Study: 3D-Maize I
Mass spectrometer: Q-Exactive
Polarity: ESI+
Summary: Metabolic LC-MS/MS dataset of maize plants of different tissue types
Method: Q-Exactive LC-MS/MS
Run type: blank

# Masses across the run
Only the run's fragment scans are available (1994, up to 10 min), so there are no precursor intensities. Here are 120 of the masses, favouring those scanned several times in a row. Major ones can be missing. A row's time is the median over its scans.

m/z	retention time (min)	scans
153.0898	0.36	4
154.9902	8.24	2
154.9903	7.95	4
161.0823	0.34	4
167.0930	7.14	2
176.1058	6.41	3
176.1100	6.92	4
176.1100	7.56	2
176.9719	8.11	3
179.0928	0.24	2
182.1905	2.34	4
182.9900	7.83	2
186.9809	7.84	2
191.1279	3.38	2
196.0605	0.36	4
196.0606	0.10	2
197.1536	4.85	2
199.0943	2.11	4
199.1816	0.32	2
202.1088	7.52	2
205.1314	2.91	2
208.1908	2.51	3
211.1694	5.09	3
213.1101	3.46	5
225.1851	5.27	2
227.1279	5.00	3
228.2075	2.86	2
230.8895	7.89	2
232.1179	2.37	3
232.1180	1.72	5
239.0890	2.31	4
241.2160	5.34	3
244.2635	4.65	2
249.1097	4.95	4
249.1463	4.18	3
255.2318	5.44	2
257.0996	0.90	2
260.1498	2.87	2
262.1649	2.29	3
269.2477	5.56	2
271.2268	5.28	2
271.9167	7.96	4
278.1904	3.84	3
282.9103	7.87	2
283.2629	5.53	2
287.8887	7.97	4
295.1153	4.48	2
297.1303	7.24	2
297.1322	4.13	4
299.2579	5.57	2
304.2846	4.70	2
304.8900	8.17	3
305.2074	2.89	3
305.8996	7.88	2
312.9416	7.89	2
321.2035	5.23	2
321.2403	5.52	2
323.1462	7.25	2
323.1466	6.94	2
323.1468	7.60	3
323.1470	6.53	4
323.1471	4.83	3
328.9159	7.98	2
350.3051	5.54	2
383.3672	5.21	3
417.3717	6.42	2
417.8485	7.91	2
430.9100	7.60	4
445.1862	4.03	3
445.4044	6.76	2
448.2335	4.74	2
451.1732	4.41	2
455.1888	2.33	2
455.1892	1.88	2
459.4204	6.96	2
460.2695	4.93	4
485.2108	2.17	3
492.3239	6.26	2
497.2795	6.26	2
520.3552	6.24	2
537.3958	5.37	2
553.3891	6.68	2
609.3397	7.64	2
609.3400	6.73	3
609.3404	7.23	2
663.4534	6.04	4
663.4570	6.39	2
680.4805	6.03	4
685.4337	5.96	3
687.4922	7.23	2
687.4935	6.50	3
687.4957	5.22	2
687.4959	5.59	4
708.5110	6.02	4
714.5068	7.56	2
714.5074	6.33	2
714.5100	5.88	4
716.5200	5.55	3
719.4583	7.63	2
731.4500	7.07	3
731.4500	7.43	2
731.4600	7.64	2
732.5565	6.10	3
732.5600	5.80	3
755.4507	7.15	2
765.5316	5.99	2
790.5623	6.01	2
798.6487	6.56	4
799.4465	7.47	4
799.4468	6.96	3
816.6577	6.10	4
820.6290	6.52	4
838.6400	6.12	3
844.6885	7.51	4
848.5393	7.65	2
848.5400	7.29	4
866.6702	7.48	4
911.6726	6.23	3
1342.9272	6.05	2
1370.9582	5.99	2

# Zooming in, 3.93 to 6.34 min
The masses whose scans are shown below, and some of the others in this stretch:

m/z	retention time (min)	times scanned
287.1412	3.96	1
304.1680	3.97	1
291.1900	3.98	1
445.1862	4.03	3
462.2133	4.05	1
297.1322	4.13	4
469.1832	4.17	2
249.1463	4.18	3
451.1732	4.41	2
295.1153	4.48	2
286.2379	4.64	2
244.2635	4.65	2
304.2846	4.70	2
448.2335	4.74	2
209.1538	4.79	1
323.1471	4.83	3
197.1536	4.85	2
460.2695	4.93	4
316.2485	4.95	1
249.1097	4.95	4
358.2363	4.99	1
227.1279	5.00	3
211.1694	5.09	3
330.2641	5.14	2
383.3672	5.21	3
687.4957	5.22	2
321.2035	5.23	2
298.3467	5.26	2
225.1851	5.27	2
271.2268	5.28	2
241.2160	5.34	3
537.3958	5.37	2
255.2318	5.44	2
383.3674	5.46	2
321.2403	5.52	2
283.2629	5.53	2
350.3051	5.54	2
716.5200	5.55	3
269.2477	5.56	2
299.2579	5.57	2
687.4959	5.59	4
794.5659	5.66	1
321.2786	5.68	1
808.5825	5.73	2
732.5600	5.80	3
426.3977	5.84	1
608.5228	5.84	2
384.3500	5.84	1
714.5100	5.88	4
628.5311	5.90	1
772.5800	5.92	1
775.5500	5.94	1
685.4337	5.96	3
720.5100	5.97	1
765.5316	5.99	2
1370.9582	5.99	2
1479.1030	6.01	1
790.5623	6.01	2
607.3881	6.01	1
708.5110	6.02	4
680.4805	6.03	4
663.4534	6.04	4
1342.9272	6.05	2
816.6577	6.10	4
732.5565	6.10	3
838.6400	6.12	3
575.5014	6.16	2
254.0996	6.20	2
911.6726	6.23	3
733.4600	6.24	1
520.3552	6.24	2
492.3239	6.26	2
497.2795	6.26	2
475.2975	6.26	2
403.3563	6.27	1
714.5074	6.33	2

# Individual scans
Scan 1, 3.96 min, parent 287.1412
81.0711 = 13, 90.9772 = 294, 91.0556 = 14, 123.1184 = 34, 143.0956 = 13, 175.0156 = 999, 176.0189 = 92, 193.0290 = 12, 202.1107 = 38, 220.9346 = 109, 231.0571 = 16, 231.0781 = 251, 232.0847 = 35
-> Ion formula probably C14H24O4P+.
Ranked candidates for C14H23O4P [M+H]+:
  dibutyl phenyl phosphate, CCCCOP(=O)(OCCCC)Oc1ccccc1 0.38
  none of these 0.62

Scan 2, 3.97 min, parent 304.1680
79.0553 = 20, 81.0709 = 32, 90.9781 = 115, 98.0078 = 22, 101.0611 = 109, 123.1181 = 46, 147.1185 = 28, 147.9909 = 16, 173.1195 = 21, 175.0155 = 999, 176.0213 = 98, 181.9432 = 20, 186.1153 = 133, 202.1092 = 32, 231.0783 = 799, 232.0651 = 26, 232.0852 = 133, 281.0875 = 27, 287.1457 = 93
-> Candidate ion formulas, none certain: C14H27NO4P+, score 0.17.

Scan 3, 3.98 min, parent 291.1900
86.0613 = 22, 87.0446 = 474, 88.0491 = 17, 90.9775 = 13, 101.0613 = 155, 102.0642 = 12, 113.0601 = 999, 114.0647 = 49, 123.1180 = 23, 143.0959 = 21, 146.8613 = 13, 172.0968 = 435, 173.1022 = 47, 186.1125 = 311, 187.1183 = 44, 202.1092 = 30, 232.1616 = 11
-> Small ions: 113.0601 C6H9O2+, 87.0446 C4H7O2+.

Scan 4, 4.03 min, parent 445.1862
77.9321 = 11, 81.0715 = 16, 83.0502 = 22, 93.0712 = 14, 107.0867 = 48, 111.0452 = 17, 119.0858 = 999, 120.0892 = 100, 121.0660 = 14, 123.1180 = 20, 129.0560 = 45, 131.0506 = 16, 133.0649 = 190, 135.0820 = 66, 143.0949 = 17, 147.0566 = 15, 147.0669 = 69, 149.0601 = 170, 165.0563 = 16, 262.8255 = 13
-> C24H29O8+; most likely C24H28O8 as [M+H]+. No structure assigned.

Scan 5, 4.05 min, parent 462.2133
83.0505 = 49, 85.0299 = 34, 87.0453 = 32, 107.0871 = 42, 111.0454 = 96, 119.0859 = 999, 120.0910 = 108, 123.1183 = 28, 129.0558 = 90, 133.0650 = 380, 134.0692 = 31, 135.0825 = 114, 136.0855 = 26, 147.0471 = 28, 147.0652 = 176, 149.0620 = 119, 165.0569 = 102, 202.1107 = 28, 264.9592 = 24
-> Elutes with scan 4, and together they fit one molecule, C24H28O8, as [M+H]+ there and [M+NH4]+ here. So this ion is probably C24H32NO8+.

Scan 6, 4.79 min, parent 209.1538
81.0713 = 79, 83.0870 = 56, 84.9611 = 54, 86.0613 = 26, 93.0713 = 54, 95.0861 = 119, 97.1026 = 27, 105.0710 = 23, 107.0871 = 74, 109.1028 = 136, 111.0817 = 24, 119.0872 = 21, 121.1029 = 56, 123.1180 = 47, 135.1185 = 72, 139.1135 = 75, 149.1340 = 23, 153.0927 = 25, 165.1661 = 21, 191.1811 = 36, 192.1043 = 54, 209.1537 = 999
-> Neutral losses: C4H8 to 153.0927, C2H4O2 to 149.1340. Composition C13H21O2+; not identified further.

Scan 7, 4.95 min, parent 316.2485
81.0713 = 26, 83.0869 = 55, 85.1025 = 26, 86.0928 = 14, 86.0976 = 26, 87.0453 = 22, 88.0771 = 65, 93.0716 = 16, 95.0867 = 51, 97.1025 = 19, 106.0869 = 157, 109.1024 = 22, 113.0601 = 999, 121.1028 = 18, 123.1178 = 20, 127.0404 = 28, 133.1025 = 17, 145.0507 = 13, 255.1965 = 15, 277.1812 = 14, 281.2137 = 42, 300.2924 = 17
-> Ion formula probably C17H34NO4+.

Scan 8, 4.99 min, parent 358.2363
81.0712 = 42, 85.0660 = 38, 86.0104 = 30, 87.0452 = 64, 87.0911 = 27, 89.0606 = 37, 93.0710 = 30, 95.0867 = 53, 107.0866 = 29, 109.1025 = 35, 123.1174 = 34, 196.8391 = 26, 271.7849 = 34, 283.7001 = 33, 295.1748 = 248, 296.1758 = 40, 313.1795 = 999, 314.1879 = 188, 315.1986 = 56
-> Neutral losses: C2H7N to 313.1795. Small ions: 95.0867 C7H11+, 87.0452 C4H7O2+.

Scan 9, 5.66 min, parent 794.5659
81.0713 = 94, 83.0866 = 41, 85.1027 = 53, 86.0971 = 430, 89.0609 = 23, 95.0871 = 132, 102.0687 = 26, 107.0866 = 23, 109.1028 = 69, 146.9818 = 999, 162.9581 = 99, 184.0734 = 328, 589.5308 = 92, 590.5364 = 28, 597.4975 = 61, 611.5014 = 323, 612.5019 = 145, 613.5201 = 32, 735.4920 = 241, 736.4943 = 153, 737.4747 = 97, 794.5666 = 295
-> Ion formula probably C43H82NNaO8P+.

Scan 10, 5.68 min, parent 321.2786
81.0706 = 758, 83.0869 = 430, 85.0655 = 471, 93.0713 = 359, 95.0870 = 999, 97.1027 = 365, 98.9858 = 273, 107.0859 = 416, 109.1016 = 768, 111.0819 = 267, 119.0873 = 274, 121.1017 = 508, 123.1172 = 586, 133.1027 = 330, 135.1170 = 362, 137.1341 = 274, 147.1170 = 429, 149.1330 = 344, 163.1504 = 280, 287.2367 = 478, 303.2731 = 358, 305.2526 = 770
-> Small ions: 123.1172 C9H15+, 121.1017 C9H13+, 109.1016 C8H13+, 85.0655 C5H9O+, 81.0706 C6H9+.

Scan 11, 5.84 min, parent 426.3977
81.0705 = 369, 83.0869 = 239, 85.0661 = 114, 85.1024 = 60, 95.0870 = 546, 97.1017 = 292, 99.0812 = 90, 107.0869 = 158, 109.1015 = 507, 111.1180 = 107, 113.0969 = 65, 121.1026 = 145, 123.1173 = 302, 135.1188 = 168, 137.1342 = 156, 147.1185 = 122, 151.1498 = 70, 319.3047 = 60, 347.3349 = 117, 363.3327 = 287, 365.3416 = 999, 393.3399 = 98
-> Small ions: 123.1173 C9H15+, 111.1180 C8H15+, 109.1015 C8H13+, 97.1017 C7H13+, 81.0705 C6H9+.

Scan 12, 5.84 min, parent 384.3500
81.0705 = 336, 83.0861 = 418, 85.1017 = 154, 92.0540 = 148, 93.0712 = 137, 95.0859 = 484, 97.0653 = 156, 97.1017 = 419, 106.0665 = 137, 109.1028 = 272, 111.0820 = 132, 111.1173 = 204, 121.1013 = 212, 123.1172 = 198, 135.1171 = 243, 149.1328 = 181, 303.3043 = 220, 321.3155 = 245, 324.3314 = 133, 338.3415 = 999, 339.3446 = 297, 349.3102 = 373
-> Neutral losses: C2H4O2 to 324.3314. Small ions: 135.1171 C10H15+, 97.1017 C7H13+, 95.0859 C7H11+, 83.0861 C6H11+, 81.0705 C6H9+.

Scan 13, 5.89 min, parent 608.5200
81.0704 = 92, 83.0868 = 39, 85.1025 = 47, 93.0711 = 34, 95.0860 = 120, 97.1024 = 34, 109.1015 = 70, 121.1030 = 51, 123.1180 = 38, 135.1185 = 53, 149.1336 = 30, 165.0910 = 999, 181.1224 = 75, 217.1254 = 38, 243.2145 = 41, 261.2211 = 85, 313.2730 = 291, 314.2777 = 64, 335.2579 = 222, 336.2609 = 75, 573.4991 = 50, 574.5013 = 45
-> Small ions: 109.1015 C8H13+, 95.0860 C7H11+, 81.0704 C6H9+.

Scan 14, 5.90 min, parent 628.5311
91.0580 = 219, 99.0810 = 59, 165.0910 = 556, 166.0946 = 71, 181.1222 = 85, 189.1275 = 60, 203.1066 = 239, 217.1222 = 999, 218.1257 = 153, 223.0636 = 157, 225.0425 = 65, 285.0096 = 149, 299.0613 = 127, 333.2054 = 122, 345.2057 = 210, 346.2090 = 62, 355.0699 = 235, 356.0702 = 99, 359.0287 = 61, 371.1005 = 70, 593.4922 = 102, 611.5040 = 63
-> C40H70NO4+; most likely C40H66O4 as [M+NH4]+. No structure assigned.

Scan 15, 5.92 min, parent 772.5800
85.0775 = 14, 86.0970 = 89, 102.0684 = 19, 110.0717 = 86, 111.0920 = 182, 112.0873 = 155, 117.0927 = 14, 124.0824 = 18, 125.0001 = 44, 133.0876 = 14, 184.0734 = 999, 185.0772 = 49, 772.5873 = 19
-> Small ions: 112.0873 C5H10N3+, 111.0920 C6H11N2+, 110.0717 C5H8N3+, 86.0970 C5H12N+.

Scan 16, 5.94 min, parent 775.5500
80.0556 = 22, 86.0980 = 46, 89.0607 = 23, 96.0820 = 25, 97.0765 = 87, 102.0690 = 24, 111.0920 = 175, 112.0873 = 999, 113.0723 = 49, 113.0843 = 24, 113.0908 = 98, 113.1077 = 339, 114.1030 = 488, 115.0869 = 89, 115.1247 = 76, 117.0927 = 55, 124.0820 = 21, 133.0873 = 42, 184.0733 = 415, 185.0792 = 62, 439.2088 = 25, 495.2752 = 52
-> Small ions: 115.0869 C5H11N2O+, 114.1030 C5H12N3+, 113.1077 C6H13N2+, 112.0873 C5H10N3+, 111.0920 C6H11N2+.

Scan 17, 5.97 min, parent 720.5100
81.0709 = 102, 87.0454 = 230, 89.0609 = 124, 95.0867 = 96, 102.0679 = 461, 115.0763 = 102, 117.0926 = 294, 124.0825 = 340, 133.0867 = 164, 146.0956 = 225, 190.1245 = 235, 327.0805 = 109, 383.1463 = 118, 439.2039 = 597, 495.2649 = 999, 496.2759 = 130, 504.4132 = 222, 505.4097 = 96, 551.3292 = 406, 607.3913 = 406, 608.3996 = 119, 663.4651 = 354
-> Small ions: 133.0867 C6H13O3+, 115.0763 C6H11O2+, 95.0867 C7H11+, 81.0709 C6H9+.

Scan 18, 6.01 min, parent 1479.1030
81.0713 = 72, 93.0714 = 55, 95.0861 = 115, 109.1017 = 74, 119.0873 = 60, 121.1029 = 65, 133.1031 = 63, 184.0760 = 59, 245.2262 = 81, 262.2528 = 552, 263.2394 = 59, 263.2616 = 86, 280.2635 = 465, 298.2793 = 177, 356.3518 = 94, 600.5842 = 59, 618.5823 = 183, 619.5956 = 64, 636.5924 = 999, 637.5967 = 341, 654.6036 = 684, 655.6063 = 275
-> Small ions: 109.1017 C8H13+, 95.0861 C7H11+.

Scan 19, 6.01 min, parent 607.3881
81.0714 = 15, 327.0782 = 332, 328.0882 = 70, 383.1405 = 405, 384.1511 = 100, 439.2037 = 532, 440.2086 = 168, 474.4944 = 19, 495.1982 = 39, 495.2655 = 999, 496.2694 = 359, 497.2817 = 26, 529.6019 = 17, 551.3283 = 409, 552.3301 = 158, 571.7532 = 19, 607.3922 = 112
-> Neutral losses: C4H8 to 551.3283. C38H56O4P+; most likely C38H55O4P as [M+H]+. No structure assigned.
Ranked candidates for C38H55O4P [M+H]+:
  CC(C)(C)c1ccc(OP(=O)(Oc2ccc(C(C)(C)C)cc2C(C)(C)C)Oc2ccc(C(C)(C)C)cc2C(C)(C)C)cc1 (in silico) 0.20
  none of these 0.80

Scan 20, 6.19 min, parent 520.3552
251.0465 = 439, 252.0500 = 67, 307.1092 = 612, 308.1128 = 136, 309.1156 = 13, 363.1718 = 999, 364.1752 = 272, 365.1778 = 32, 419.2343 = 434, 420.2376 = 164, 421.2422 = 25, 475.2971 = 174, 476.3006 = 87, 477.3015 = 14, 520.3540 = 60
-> Tentatively bis(2,4-ditert-butylphenyl) ethyl phosphate, CCOP(=O)(Oc1ccc(C(C)(C)C)cc1C(C)(C)C)Oc1ccc(C(C)(C)C)cc1C(C)(C)C (C30H47O4P, [M+NH4]+).
Ranked candidates for C30H47O4P [M+NH4]+:
  bis(2,4-ditert-butylphenyl) ethyl phosphate, CCOP(=O)(Oc1ccc(C(C)(C)C)cc1C(C)(C)C)Oc1ccc(C(C)(C)C)cc1C(C)(C)C 0.67
  none of these 0.33

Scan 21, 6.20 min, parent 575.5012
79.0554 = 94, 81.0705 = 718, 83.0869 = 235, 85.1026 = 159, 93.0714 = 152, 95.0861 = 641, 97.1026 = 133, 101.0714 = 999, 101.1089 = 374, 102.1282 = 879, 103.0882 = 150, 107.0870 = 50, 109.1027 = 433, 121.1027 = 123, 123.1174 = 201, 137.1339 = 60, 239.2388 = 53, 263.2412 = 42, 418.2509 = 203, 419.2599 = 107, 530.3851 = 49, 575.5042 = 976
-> Ion formula probably C37H67O4+. This spectrum alone may not be enough to confirm it. Much of the strong signal is not assigned to this ion.

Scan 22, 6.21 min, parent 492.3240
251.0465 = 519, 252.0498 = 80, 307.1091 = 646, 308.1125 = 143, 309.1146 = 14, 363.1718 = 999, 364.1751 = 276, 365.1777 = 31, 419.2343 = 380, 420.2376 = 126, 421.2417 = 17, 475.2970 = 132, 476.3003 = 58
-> Tentatively bis(2,4-ditert-butylphenyl) hydrogen phosphate, CC(C)(C)c1ccc(OP(=O)(O)Oc2ccc(C(C)(C)C)cc2C(C)(C)C)c(C(C)(C)C)c1 (C28H43O4P, [M+NH4]+).

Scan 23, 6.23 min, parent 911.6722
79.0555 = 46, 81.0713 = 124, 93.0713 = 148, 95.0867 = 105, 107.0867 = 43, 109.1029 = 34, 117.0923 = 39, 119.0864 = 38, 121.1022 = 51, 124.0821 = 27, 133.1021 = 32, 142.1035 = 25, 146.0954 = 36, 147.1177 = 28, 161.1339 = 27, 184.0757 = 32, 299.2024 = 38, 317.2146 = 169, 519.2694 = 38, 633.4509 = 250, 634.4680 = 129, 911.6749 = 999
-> Small ions: 147.1177 C11H15+, 133.1021 C10H13+, 121.1022 C9H13+, 119.0864 C9H11+, 107.0867 C8H11+.

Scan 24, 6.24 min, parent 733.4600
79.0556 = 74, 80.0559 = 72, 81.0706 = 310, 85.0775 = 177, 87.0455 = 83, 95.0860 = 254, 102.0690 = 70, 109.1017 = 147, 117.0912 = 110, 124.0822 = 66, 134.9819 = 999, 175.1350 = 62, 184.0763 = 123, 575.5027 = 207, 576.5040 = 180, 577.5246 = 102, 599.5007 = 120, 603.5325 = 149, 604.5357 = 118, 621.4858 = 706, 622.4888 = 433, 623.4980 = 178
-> Small ions: 109.1017 C8H13+, 95.0860 C7H11+, 81.0706 C6H9+.

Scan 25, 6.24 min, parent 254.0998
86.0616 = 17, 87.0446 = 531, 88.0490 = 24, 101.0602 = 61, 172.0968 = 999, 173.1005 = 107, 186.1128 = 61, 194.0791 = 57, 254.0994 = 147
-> Tentatively 2-[acetyl(2-acetyloxyethyl)amino]ethyl acetate, CC(=O)OCCN(CCOC(C)=O)C(C)=O (C10H17NO5, [M+Na]+).
Ranked candidates for C10H17NO5 [M+Na]+:
  2-[acetyl(2-acetyloxyethyl)amino]ethyl acetate, CC(=O)OCCN(CCOC(C)=O)C(C)=O 0.65
  none of these 0.35

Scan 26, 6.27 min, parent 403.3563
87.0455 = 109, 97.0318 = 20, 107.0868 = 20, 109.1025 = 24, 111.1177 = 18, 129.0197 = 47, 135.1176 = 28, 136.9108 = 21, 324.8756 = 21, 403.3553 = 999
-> Small ions: 135.1176 C10H15+, 111.1177 C8H15+.

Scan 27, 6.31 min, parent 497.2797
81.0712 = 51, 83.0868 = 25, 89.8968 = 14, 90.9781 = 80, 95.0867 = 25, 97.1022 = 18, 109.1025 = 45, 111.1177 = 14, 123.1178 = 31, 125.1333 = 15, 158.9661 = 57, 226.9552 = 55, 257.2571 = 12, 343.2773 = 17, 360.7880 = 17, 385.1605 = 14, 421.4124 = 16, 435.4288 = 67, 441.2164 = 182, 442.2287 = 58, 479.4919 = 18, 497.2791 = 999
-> Elutes with scan 22, and together they fit one molecule, C28H43O4P, as [M+NH4]+ there and [M+Na]+ here. Tentatively bis(2,4-ditert-butylphenyl) hydrogen phosphate, CC(C)(C)c1ccc(OP(=O)(O)Oc2ccc(C(C)(C)C)cc2C(C)(C)C)c(C(C)(C)C)c1 (C28H43O4P, [M+Na]+). Another ion of the same compound would help confirm this.

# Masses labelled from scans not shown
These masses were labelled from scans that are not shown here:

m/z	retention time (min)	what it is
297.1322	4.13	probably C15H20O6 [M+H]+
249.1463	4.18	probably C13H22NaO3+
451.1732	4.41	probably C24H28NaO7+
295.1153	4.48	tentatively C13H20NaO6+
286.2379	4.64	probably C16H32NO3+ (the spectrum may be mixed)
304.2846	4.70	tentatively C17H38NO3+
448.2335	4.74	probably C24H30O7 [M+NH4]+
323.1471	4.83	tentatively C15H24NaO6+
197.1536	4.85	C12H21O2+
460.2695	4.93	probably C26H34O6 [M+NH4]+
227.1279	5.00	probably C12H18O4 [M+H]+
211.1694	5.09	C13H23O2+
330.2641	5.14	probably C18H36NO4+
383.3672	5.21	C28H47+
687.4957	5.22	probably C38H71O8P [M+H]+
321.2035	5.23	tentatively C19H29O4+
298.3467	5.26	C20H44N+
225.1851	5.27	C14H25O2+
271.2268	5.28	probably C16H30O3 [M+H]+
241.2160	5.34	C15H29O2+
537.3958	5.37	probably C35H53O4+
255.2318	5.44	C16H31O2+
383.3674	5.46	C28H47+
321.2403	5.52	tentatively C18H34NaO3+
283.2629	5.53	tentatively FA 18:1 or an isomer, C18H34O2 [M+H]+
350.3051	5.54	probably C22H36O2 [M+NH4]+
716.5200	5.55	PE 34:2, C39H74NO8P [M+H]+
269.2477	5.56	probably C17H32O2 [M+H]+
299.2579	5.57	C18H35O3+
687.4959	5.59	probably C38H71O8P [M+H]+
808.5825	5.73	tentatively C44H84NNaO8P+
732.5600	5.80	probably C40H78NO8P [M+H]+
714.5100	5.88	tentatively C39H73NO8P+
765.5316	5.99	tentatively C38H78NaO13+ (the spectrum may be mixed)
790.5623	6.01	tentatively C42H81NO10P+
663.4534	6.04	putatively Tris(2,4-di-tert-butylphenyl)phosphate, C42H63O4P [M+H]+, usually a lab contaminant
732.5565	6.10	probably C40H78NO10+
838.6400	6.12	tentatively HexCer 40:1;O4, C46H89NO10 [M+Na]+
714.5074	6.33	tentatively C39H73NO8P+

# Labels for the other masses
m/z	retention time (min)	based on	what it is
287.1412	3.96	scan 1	tentatively C14H24O4P+
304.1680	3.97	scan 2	unknown
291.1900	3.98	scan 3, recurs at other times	unknown (perhaps background, or a peak's tail)
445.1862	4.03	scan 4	probably C24H28O8 [M+H]+
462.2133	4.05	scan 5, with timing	probably [M+NH4]+ of the molecule that gives 445.1862 (C24H28O8)
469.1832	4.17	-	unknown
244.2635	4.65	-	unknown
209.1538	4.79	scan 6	probably C13H21O2+
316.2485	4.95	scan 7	tentatively C17H34NO4+
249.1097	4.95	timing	probably [M+Na]+ of the molecule that gives 227.1279 (C12H18O4)
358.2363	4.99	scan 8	unknown
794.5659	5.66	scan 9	tentatively C43H82NNaO8P+
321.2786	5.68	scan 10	unknown
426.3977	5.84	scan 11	unknown
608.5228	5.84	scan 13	unknown
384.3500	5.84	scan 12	unknown
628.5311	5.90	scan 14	probably C40H66O4 [M+NH4]+
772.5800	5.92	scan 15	unknown
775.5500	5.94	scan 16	unknown
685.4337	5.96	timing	probably [M+Na]+ of the molecule that gives 663.4534 (putatively Tris(2,4-di-tert-butylphenyl)phosphate), usually a lab contaminant
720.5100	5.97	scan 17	unknown
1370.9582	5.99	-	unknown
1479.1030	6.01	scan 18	unknown
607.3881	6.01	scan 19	probably C38H55O4P [M+H]+
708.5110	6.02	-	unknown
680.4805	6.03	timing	probably [M+NH4]+ of the molecule that gives 663.4534 (putatively Tris(2,4-di-tert-butylphenyl)phosphate), usually a lab contaminant
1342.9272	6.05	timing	probably [2M+NH4]+ of the molecule that gives 663.4534 (putatively Tris(2,4-di-tert-butylphenyl)phosphate), usually a lab contaminant
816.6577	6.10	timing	probably [M+H]+ of the molecule that gives 838.6400 (tentatively HexCer 40:1;O4)
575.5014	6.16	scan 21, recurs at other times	tentatively C37H67O4+ (the spectrum may be mixed) (perhaps background, or a peak's tail)
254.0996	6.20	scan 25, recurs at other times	tentatively 2-[acetyl(2-acetyloxyethyl)amino]ethyl acetate, C10H17NO5 [M+Na]+, usually a lab contaminant (perhaps background, or a peak's tail)
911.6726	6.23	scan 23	unknown
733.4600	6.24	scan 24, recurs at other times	unknown (perhaps background, or a peak's tail)
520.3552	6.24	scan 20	tentatively bis(2,4-ditert-butylphenyl) ethyl phosphate, C30H47O4P [M+NH4]+, usually a lab contaminant
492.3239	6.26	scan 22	tentatively bis(2,4-ditert-butylphenyl) hydrogen phosphate, C28H43O4P [M+NH4]+, usually a lab contaminant
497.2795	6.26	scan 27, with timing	probably [M+Na]+ of the molecule that gives 492.3239 (C28H43O4P), usually a lab contaminant
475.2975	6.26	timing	probably [M+H]+ of the molecule that gives 492.3239 (C28H43O4P), usually a lab contaminant
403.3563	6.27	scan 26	unknown

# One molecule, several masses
- At 4.03 min, 2 masses probably come from one molecule, C24H28O8: 445.1862 [M+H]+ and 462.2133 [M+NH4]+.
- At 5.00 min, 2 masses probably come from one molecule, C12H18O4: 227.1279 [M+H]+ and 249.1097 [M+Na]+.
- At 6.04 min, 4 masses probably come from one molecule, putatively Tris(2,4-di-tert-butylphenyl)phosphate (C42H63O4P), usually a lab contaminant: 663.4534 [M+H]+, 685.4337 [M+Na]+, 680.4805 [M+NH4]+ and 1342.9272 [2M+NH4]+.
- At 6.12 min, 2 masses probably come from one molecule, tentatively HexCer 40:1;O4 (C46H89NO10): 838.6400 [M+Na]+ and 816.6577 [M+H]+.
- At 6.26 min, 3 masses probably come from one molecule, tentatively bis(2,4-ditert-butylphenyl) hydrogen phosphate (C28H43O4P), usually a lab contaminant: 492.3239 [M+NH4]+, 475.2975 [M+H]+ and 497.2795 [M+Na]+.